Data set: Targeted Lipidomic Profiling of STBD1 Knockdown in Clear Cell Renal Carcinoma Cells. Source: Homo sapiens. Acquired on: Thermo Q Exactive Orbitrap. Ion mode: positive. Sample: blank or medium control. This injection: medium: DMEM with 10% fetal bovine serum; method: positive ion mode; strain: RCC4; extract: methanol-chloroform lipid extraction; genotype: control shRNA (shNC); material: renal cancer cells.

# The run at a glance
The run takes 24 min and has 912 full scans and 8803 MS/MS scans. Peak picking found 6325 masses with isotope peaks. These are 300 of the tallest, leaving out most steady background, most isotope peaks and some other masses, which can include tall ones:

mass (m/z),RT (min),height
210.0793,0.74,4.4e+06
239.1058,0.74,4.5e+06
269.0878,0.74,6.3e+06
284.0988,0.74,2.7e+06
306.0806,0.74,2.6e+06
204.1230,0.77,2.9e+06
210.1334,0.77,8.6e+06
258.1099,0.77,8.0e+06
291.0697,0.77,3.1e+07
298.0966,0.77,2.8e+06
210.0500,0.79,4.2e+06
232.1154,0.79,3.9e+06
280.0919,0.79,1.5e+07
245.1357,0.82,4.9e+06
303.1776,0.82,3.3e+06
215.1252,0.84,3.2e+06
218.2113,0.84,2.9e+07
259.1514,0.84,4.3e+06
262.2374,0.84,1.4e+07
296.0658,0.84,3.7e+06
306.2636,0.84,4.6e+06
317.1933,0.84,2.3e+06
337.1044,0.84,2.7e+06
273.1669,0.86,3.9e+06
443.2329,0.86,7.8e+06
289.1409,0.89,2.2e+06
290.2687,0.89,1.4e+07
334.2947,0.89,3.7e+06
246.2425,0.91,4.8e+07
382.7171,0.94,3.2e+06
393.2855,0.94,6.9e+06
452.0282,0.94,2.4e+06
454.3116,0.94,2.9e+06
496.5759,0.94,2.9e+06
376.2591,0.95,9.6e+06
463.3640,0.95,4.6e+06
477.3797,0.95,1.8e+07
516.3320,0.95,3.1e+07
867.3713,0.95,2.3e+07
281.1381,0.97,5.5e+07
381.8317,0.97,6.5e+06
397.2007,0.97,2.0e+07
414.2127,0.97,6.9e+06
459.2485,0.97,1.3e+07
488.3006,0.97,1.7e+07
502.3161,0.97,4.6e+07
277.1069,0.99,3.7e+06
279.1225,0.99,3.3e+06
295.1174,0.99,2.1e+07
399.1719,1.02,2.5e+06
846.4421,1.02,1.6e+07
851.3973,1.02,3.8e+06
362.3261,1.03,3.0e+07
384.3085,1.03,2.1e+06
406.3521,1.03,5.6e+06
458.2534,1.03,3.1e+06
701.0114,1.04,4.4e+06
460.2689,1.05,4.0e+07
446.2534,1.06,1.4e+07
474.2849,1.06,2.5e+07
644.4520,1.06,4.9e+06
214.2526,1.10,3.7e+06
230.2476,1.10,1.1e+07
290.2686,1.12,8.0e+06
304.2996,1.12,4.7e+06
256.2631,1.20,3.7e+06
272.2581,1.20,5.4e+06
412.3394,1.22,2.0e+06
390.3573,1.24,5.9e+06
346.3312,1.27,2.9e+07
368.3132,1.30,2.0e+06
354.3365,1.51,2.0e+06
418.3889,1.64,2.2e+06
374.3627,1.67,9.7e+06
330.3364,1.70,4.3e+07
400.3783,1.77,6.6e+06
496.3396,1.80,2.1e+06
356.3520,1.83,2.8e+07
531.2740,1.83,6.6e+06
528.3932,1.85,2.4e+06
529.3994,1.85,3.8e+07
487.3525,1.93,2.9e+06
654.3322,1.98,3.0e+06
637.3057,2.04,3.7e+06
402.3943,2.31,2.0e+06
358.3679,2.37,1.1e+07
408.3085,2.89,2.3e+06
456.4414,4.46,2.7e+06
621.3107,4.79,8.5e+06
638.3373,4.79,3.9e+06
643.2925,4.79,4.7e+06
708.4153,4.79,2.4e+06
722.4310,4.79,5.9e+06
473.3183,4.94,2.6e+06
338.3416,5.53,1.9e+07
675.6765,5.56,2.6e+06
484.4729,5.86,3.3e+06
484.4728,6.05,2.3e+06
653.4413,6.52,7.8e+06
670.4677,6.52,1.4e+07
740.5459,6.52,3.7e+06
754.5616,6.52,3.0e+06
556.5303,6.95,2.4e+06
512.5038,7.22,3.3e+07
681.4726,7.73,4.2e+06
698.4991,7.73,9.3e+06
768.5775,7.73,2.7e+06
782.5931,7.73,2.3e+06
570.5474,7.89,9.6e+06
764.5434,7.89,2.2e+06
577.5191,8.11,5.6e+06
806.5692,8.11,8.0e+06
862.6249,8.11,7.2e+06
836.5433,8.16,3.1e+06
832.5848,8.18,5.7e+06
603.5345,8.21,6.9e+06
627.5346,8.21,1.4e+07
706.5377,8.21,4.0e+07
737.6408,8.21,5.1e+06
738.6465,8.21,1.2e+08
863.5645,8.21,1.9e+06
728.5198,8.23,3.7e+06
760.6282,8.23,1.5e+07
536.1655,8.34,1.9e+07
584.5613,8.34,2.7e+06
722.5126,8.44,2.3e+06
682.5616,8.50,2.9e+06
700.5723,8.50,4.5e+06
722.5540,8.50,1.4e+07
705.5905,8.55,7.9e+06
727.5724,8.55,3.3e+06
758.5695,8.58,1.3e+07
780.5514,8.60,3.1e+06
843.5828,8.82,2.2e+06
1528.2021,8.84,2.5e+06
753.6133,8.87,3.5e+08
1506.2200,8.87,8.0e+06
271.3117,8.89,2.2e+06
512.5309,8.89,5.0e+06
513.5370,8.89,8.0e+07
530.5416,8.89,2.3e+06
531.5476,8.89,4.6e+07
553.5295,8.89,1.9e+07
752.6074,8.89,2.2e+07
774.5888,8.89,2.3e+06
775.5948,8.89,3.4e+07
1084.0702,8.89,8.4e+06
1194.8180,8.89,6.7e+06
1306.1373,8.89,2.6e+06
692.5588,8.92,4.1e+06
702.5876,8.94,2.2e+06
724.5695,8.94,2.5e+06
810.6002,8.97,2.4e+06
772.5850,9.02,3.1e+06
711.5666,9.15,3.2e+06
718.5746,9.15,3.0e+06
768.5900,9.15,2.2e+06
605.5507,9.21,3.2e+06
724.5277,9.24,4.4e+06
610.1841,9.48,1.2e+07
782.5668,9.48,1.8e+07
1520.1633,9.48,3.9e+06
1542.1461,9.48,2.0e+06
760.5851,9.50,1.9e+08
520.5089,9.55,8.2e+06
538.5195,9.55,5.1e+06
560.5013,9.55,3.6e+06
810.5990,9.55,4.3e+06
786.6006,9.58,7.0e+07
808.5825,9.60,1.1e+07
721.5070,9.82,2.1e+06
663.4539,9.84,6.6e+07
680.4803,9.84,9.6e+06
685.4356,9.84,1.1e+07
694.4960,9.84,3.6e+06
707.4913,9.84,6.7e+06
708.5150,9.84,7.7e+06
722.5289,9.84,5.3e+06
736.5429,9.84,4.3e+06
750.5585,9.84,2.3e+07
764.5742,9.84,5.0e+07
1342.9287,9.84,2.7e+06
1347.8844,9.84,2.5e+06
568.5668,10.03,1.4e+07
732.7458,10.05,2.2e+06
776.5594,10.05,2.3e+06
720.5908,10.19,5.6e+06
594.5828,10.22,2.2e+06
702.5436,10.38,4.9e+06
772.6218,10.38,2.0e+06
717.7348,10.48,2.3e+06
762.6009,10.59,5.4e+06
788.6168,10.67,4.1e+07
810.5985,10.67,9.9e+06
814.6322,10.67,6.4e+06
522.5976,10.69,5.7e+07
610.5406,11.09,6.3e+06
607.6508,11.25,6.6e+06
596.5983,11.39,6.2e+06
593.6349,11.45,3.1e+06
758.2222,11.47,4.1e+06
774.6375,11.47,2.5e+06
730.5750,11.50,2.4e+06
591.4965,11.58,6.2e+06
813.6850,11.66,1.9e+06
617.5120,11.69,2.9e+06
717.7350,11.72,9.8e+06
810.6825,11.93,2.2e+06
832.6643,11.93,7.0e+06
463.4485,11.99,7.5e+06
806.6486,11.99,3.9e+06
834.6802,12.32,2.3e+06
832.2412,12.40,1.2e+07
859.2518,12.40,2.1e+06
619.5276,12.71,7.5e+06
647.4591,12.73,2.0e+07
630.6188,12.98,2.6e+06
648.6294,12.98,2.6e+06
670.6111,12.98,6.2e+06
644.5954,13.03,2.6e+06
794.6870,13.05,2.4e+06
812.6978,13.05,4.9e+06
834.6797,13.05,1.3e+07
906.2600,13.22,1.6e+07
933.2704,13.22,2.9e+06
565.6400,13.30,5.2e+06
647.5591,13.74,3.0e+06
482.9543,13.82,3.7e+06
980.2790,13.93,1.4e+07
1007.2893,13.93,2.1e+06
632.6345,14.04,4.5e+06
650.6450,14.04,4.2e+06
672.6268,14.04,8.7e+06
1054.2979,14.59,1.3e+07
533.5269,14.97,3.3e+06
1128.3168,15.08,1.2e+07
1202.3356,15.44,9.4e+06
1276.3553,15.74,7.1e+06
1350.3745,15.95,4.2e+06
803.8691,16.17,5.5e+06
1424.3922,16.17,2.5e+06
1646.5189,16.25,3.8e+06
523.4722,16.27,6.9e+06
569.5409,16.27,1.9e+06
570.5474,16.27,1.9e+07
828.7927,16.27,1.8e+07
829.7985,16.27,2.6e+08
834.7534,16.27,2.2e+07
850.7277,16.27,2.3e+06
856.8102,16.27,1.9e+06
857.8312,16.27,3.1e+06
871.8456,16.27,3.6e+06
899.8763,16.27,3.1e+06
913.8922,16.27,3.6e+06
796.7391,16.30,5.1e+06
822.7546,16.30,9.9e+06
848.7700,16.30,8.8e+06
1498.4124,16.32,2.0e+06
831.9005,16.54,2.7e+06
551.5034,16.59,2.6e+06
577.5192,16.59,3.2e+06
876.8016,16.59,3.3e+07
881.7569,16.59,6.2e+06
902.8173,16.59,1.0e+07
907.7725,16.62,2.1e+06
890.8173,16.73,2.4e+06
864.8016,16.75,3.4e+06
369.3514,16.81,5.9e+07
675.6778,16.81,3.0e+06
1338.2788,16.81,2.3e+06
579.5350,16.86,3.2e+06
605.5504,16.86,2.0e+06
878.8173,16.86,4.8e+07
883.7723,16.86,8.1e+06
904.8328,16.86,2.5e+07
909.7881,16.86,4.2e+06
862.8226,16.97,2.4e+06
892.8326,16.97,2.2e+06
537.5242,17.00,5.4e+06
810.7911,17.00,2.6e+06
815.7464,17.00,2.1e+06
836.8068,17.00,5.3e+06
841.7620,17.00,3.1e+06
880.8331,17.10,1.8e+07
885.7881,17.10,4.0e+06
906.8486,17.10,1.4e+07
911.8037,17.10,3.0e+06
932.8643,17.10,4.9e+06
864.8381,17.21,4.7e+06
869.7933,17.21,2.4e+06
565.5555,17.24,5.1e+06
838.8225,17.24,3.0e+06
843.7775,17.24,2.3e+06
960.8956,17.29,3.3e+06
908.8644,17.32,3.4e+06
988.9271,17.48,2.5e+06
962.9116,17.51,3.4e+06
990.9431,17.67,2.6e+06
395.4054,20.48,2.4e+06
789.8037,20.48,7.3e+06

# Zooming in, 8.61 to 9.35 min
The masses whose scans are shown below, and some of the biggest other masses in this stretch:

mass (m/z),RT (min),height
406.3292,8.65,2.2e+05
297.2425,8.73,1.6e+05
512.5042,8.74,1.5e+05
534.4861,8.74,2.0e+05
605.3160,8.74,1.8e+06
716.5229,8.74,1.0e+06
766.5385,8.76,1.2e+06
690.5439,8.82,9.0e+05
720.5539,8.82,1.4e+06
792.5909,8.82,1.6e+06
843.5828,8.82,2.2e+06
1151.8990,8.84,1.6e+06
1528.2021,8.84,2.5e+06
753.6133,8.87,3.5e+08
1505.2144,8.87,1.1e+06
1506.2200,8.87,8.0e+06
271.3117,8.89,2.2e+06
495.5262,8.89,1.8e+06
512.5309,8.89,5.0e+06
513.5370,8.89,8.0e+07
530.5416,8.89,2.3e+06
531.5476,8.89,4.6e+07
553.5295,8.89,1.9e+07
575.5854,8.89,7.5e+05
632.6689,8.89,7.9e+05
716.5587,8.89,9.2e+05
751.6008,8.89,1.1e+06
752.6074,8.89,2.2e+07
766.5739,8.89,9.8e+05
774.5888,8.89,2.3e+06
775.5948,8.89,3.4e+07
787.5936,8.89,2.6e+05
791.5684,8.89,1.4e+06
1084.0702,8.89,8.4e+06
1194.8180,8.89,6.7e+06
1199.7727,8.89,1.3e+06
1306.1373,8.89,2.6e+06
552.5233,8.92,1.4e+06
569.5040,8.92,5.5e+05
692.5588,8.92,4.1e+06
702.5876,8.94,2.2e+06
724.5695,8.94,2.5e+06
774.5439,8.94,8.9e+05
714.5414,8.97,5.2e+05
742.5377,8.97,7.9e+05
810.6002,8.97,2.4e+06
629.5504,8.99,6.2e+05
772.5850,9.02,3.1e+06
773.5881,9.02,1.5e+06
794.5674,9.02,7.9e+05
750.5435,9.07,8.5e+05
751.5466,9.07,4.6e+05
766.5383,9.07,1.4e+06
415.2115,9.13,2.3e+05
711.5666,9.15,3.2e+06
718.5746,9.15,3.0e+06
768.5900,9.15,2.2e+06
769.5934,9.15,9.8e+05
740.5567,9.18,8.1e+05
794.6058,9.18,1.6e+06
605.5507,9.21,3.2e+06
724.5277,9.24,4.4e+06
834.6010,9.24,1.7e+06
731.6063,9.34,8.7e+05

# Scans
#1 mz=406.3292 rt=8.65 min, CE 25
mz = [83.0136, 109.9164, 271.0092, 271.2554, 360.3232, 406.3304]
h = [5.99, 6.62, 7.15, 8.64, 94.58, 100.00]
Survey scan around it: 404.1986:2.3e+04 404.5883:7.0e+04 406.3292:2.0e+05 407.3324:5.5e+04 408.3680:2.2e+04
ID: Best ion formula, uncertain: C23H45NNaO3+. A better scan would help confirm this.

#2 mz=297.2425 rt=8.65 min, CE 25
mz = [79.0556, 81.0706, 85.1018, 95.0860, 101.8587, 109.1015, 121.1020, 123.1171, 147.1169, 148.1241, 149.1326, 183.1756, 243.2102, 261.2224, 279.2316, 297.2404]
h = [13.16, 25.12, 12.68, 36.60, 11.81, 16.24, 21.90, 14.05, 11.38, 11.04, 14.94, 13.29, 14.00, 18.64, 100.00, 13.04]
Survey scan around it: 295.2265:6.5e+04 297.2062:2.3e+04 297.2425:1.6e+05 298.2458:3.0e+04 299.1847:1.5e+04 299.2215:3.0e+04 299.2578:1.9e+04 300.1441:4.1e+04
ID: Ion formula C18H33O3+; adduct and structure open.
Annotated peaks: 79.0556 = C6H7+ | 81.0706 = C6H9+ | 85.1018 = C6H13+ | 95.0860 = C7H11+ | 109.1015 = C8H13+ | 121.1020 = C9H13+ | 123.1171 = C9H15+ | 147.1169 = C11H15+ | 149.1326 = C11H17+ | 183.1756 = C12H23O+ | 261.2224 = C18H29O+ loss of 2 H2O | 297.2404 = C18H33O3+ precursor

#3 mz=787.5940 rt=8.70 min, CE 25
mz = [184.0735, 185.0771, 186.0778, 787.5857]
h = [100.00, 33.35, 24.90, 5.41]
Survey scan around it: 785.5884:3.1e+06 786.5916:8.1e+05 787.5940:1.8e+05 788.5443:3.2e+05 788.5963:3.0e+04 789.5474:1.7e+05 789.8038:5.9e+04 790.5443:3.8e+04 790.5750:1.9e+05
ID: Best ion formula, uncertain: C43H84N2O8P+. This ion alone may not settle the call.
Annotated peaks: 184.0735 = C5H15NO4P+

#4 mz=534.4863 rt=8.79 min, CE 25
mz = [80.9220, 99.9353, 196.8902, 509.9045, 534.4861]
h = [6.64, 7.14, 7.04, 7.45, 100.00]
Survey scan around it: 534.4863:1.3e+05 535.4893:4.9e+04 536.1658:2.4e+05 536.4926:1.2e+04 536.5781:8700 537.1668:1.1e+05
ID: Ion formula C32H65NNaO3+; adduct and structure open. This ion alone may not settle the call.

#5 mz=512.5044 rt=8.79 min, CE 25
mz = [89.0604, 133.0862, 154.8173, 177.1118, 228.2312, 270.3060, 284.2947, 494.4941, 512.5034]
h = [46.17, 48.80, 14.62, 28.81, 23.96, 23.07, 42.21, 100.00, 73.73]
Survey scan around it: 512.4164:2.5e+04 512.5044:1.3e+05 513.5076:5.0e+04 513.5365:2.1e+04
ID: [M+H]+ of Cer 32:0;O2, C32H65NO3. A better scan would help confirm this.
Annotated peaks: 494.4941 = C32H64NO2+ loss of H2O | 512.5034 = C32H66NO3+ precursor

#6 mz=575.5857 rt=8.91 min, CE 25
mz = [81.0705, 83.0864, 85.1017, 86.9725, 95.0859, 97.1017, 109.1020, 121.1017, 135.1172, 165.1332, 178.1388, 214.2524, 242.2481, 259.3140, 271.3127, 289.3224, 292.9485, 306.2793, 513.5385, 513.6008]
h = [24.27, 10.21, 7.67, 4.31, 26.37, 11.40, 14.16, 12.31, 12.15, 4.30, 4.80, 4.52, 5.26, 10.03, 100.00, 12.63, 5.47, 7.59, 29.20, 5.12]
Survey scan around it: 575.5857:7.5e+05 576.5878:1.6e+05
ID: By mass alone: 135.1172 C10H15+, 121.1017 C9H13+, 109.1020 C8H13+, 97.1017 C7H13+, 95.0859 C7H11+, 85.1017 C6H13+, 83.0864 C6H11+, 81.0705 C6H9+.

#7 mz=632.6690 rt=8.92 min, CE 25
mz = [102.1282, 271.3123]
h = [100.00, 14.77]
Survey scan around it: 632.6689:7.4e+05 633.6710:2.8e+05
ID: By mass alone: 102.1282 C6H16N+. Tentative formulas, best first: C43H86NO+ 0.09.

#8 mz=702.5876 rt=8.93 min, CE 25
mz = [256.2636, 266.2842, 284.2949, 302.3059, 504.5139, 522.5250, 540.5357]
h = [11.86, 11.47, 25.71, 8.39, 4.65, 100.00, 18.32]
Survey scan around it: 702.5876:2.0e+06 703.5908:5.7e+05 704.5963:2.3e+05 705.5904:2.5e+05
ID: Ion formula C40H80NO8+; adduct and structure open.

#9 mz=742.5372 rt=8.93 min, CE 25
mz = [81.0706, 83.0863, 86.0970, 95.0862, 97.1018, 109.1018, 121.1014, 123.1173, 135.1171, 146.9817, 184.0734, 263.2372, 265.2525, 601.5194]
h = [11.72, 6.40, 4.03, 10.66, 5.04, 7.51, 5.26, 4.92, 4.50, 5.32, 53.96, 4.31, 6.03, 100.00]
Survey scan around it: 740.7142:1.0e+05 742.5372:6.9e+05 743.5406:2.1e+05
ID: Ion formula C41H77NO8P+; adduct and structure open.

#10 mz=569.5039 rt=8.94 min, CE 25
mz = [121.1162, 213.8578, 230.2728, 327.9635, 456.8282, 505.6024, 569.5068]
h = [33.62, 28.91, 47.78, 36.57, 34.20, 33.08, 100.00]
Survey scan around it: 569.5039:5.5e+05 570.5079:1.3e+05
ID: Reads as inorganic or metal-containing ion.

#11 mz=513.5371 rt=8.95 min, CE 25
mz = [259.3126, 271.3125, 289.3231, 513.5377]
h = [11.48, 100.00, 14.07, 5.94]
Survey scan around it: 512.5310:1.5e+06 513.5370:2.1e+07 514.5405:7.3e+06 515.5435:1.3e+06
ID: Tentative formulas, best first: C32H69N2O2+ 0.23.

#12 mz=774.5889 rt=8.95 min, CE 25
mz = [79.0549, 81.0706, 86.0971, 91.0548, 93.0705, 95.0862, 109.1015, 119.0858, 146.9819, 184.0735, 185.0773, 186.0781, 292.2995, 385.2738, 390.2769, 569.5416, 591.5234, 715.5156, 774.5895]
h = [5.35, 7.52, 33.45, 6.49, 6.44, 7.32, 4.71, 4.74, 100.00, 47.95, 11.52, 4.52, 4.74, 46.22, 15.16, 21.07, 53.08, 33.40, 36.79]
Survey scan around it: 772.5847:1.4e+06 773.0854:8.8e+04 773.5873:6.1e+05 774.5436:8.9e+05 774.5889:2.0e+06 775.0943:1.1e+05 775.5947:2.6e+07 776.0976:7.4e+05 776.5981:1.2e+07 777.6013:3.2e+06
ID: By mass alone: 95.0862 C7H11+, 93.0705 C7H9+, 91.0548 C7H7+, 86.0971 C5H12N+, 81.0706 C6H9+, 79.0549 C6H7+.

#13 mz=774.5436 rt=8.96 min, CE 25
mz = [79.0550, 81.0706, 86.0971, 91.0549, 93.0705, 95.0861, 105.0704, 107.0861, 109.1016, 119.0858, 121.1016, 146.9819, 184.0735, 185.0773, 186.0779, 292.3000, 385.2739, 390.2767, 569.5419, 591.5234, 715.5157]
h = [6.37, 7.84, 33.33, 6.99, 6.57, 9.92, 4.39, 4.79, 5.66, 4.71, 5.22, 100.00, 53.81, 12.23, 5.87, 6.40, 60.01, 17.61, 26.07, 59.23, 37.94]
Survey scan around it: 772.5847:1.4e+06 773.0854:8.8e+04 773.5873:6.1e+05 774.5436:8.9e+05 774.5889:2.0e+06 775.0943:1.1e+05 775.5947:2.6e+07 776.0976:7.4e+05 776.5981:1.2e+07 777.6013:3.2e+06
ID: Ion formula C45H77NO7P+; adduct and structure open. The spectrum may be mixed.

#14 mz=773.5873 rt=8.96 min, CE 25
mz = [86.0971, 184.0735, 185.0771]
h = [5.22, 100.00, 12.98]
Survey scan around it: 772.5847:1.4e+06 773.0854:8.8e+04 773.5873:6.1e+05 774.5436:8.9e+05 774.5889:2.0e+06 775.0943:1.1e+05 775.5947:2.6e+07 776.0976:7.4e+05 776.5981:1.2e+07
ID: Best ion formula, uncertain: C43H83NO8P+.

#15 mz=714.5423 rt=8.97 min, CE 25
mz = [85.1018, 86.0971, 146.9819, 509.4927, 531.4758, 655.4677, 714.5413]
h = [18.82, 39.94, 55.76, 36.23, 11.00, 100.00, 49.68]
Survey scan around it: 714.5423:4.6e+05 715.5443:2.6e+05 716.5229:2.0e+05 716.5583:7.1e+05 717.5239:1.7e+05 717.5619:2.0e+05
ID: Ion formula C38H78NNaO7P+; adduct and structure open.

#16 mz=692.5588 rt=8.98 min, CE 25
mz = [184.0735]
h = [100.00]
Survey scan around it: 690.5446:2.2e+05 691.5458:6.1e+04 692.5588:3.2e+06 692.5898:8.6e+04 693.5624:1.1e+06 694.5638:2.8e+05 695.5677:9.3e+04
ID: [M+H]+ of PC O-30:0, C38H78NO7P.
Annotated peaks: 184.0735 = C5H15NO4P+

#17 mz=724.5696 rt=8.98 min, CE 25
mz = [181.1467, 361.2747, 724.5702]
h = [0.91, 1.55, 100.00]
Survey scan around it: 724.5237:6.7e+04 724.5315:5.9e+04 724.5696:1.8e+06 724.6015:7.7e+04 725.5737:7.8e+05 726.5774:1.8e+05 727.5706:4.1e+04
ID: A weak lead: HexCer 34:0;O2, C40H79NO8, [M+Na]+. This ion alone may not settle the call.
Annotated peaks: 361.2747 = C23H37O3+ | 724.5702 = C40H79NNaO8+ precursor

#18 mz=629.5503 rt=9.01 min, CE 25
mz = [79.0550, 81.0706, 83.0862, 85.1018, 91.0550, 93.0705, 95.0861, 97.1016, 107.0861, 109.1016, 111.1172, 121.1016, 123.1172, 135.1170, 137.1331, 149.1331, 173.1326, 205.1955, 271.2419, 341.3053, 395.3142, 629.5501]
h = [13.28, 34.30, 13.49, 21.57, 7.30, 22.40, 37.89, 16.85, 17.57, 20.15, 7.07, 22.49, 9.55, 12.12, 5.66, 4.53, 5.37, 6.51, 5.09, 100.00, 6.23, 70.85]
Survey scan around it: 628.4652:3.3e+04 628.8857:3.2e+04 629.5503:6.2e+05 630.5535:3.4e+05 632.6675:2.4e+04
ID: Best ion formula, uncertain: C41H73O4+.
Annotated peaks: 79.0550 = C6H7+ | 81.0706 = C6H9+ | 83.0862 = C6H11+ | 85.1018 = C6H13+ | 91.0550 = C7H7+ | 93.0705 = C7H9+ | 95.0861 = C7H11+ | 97.1016 = C7H13+ | 107.0861 = C8H11+ | 109.1016 = C8H13+ | 111.1172 = C8H15+ | 121.1016 = C9H13+ | 123.1172 = C9H15+ | 135.1170 = C10H15+ | 137.1331 = C10H17+ | 149.1331 = C11H17+ | 173.1326 = C13H17+ | 205.1955 = C15H25+ | 629.5501 = C41H73O4+ precursor

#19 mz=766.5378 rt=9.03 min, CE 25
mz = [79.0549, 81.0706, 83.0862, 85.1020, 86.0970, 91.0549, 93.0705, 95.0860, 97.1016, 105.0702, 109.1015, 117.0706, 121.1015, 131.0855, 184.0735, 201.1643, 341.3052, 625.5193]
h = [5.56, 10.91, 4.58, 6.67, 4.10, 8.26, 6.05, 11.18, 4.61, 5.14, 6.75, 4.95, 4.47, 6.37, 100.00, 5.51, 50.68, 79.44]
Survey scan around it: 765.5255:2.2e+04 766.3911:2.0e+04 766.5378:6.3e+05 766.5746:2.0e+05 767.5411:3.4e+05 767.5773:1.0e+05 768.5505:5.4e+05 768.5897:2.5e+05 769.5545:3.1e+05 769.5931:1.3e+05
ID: Ion formula C43H77NO8P+; adduct and structure open.

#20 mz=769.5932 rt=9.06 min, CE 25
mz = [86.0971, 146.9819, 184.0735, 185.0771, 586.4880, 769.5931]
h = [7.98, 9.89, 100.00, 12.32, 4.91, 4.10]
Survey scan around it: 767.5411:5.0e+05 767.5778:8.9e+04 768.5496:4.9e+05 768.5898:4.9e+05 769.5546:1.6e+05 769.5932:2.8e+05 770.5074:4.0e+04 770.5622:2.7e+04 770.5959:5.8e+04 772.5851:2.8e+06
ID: Probably PC O-36:4, C44H82NO7P, as [M+H]+. The selected precursor is its M+1 isotope peak.

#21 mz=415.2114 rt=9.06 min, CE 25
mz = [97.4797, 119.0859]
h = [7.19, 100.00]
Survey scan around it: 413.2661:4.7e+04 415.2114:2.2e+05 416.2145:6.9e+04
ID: Ion formula C24H31O6+; adduct and structure open.
Annotated peaks: 119.0859 = C9H11+

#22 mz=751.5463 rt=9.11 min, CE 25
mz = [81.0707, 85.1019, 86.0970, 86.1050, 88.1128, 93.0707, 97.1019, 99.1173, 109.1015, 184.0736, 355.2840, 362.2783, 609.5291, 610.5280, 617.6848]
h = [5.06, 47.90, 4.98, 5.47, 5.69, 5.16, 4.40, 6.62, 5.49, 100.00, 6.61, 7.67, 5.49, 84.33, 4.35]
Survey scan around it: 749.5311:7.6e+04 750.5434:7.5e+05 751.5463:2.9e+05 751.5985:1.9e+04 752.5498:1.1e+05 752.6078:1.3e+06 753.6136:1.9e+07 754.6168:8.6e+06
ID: Ion formula C43H77NO7P+; adduct and structure open. Likely class: Glycerophospholipids. The selected precursor is its M+1 isotope peak.

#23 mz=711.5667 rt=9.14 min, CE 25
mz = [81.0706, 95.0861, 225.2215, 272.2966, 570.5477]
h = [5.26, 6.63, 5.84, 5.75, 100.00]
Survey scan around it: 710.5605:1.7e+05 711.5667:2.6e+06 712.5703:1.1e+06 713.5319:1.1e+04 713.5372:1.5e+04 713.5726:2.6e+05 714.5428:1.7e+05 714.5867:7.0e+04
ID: By mass alone: 95.0861 C7H11+, 81.0706 C6H9+.

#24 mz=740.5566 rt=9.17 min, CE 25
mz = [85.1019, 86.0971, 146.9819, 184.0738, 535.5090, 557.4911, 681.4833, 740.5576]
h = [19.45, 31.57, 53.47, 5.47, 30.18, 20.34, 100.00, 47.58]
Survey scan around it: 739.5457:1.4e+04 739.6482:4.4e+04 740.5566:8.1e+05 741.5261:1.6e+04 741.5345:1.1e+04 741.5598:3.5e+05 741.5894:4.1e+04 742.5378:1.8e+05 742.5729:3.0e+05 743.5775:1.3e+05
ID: Best ion formula, uncertain: C40H80NNaO7P+. Likely class: Glycerophospholipids.
Annotated peaks: 85.1019 = C6H13+ | 86.0971 = C5H12N+ | 146.9819 = C2H5NaO4P+ | 535.5090 = C33H68NaO3+ | 740.5576 = C40H80NNaO7P+ precursor

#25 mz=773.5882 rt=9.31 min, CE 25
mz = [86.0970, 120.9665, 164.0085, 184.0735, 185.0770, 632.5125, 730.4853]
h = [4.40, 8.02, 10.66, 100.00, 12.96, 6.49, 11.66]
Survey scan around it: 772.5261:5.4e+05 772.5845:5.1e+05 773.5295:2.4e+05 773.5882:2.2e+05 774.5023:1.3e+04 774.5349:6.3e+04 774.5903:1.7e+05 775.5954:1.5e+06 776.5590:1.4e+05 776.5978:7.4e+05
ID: Best ion formula, uncertain: C43H83NO8P+. The spectrum may be mixed.

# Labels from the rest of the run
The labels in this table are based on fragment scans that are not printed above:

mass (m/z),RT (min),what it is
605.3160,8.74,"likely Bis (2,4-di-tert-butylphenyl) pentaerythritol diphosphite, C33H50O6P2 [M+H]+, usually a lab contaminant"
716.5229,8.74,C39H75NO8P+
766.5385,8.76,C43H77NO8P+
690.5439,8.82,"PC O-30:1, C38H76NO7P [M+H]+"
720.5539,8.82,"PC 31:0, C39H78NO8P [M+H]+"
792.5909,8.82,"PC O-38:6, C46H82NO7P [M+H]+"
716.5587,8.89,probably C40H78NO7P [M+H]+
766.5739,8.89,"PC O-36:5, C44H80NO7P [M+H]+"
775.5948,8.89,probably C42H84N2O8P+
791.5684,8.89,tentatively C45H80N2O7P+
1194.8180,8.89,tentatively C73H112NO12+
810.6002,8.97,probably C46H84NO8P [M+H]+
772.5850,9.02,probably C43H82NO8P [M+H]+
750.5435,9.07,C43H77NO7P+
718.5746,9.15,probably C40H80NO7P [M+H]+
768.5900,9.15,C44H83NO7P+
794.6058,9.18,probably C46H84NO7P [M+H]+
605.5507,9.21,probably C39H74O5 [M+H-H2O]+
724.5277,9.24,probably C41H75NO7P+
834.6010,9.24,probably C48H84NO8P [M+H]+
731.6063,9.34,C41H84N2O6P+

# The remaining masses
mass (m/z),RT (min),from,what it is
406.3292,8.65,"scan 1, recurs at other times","tentatively C23H45NNaO3+ (perhaps background, or a peak's tail)"
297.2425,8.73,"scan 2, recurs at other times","C18H33O3+ (perhaps background, or a peak's tail)"
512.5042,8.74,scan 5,"likely Cer 32:0;O2, C32H65NO3 [M+H]+"
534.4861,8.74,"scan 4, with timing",probably [M+Na]+ of the molecule that gives 512.5042 (likely Cer 32:0;O2)
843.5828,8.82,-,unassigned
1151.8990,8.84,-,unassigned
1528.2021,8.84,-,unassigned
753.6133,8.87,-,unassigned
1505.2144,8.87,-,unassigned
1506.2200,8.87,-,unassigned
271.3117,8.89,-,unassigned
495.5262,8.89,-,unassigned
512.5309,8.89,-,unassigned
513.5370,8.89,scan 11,unassigned
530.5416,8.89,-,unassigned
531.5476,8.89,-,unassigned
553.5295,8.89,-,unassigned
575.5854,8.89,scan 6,unassigned
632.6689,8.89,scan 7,unassigned
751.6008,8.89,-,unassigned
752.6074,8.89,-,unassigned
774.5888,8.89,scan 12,unassigned
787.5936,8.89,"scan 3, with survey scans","probably an isotope peak of 784.5848, and not the ion that its scan alone suggests"
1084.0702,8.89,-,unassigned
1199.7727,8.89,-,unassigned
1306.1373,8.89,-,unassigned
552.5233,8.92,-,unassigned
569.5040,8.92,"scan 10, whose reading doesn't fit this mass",unassigned
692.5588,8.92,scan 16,"PC O-30:0, C38H78NO7P [M+H]+"
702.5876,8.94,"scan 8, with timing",probably [M+H]+ of the molecule that gives 724.5695 (tentatively HexCer 34:0;O2)
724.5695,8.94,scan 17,"tentatively HexCer 34:0;O2, C40H79NO8 [M+Na]+"
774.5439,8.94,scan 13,probably C45H77NO7P+ (the spectrum may be mixed)
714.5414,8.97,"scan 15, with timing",probably [M+Na]+ of the molecule that gives 692.5588 (PC O-30:0)
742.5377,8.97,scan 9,probably C41H77NO8P+
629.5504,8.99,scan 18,tentatively C41H73O4+
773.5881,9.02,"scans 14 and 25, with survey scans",probably an isotope peak of 772.5850
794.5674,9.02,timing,probably [M+Na]+ of the molecule that gives 772.5850 (C43H82NO8P)
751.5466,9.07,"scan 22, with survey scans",probably an isotope peak of 750.5435
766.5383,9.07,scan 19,probably C43H77NO8P+
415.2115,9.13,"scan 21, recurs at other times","C24H31O6+ (perhaps background, or a peak's tail)"
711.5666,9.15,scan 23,unassigned
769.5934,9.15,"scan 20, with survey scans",probably an isotope peak of 768.5900
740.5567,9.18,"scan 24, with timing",probably [M+Na]+ of the molecule that gives 718.5746 (C40H80NO7P)

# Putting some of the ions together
- At 8.74 min, 2 masses probably come from one molecule, likely Cer 32:0;O2 (C32H65NO3): 512.5042 [M+H]+ and 534.4861 [M+Na]+.
- At 8.92 min, 2 masses probably come from one molecule, PC O-30:0 (C38H78NO7P): 692.5588 [M+H]+ and 714.5414 [M+Na]+.
- At 8.94 min, 2 masses probably come from one molecule, tentatively HexCer 34:0;O2 (C40H79NO8): 724.5695 [M+Na]+ and 702.5876 [M+H]+.
- At 9.02 min, 2 masses probably come from one molecule, C43H82NO8P: 772.5850 [M+H]+ and 794.5674 [M+Na]+.
- At 9.15 min, 2 masses probably come from one molecule, C40H80NO7P: 718.5746 [M+H]+ and 740.5567 [M+Na]+.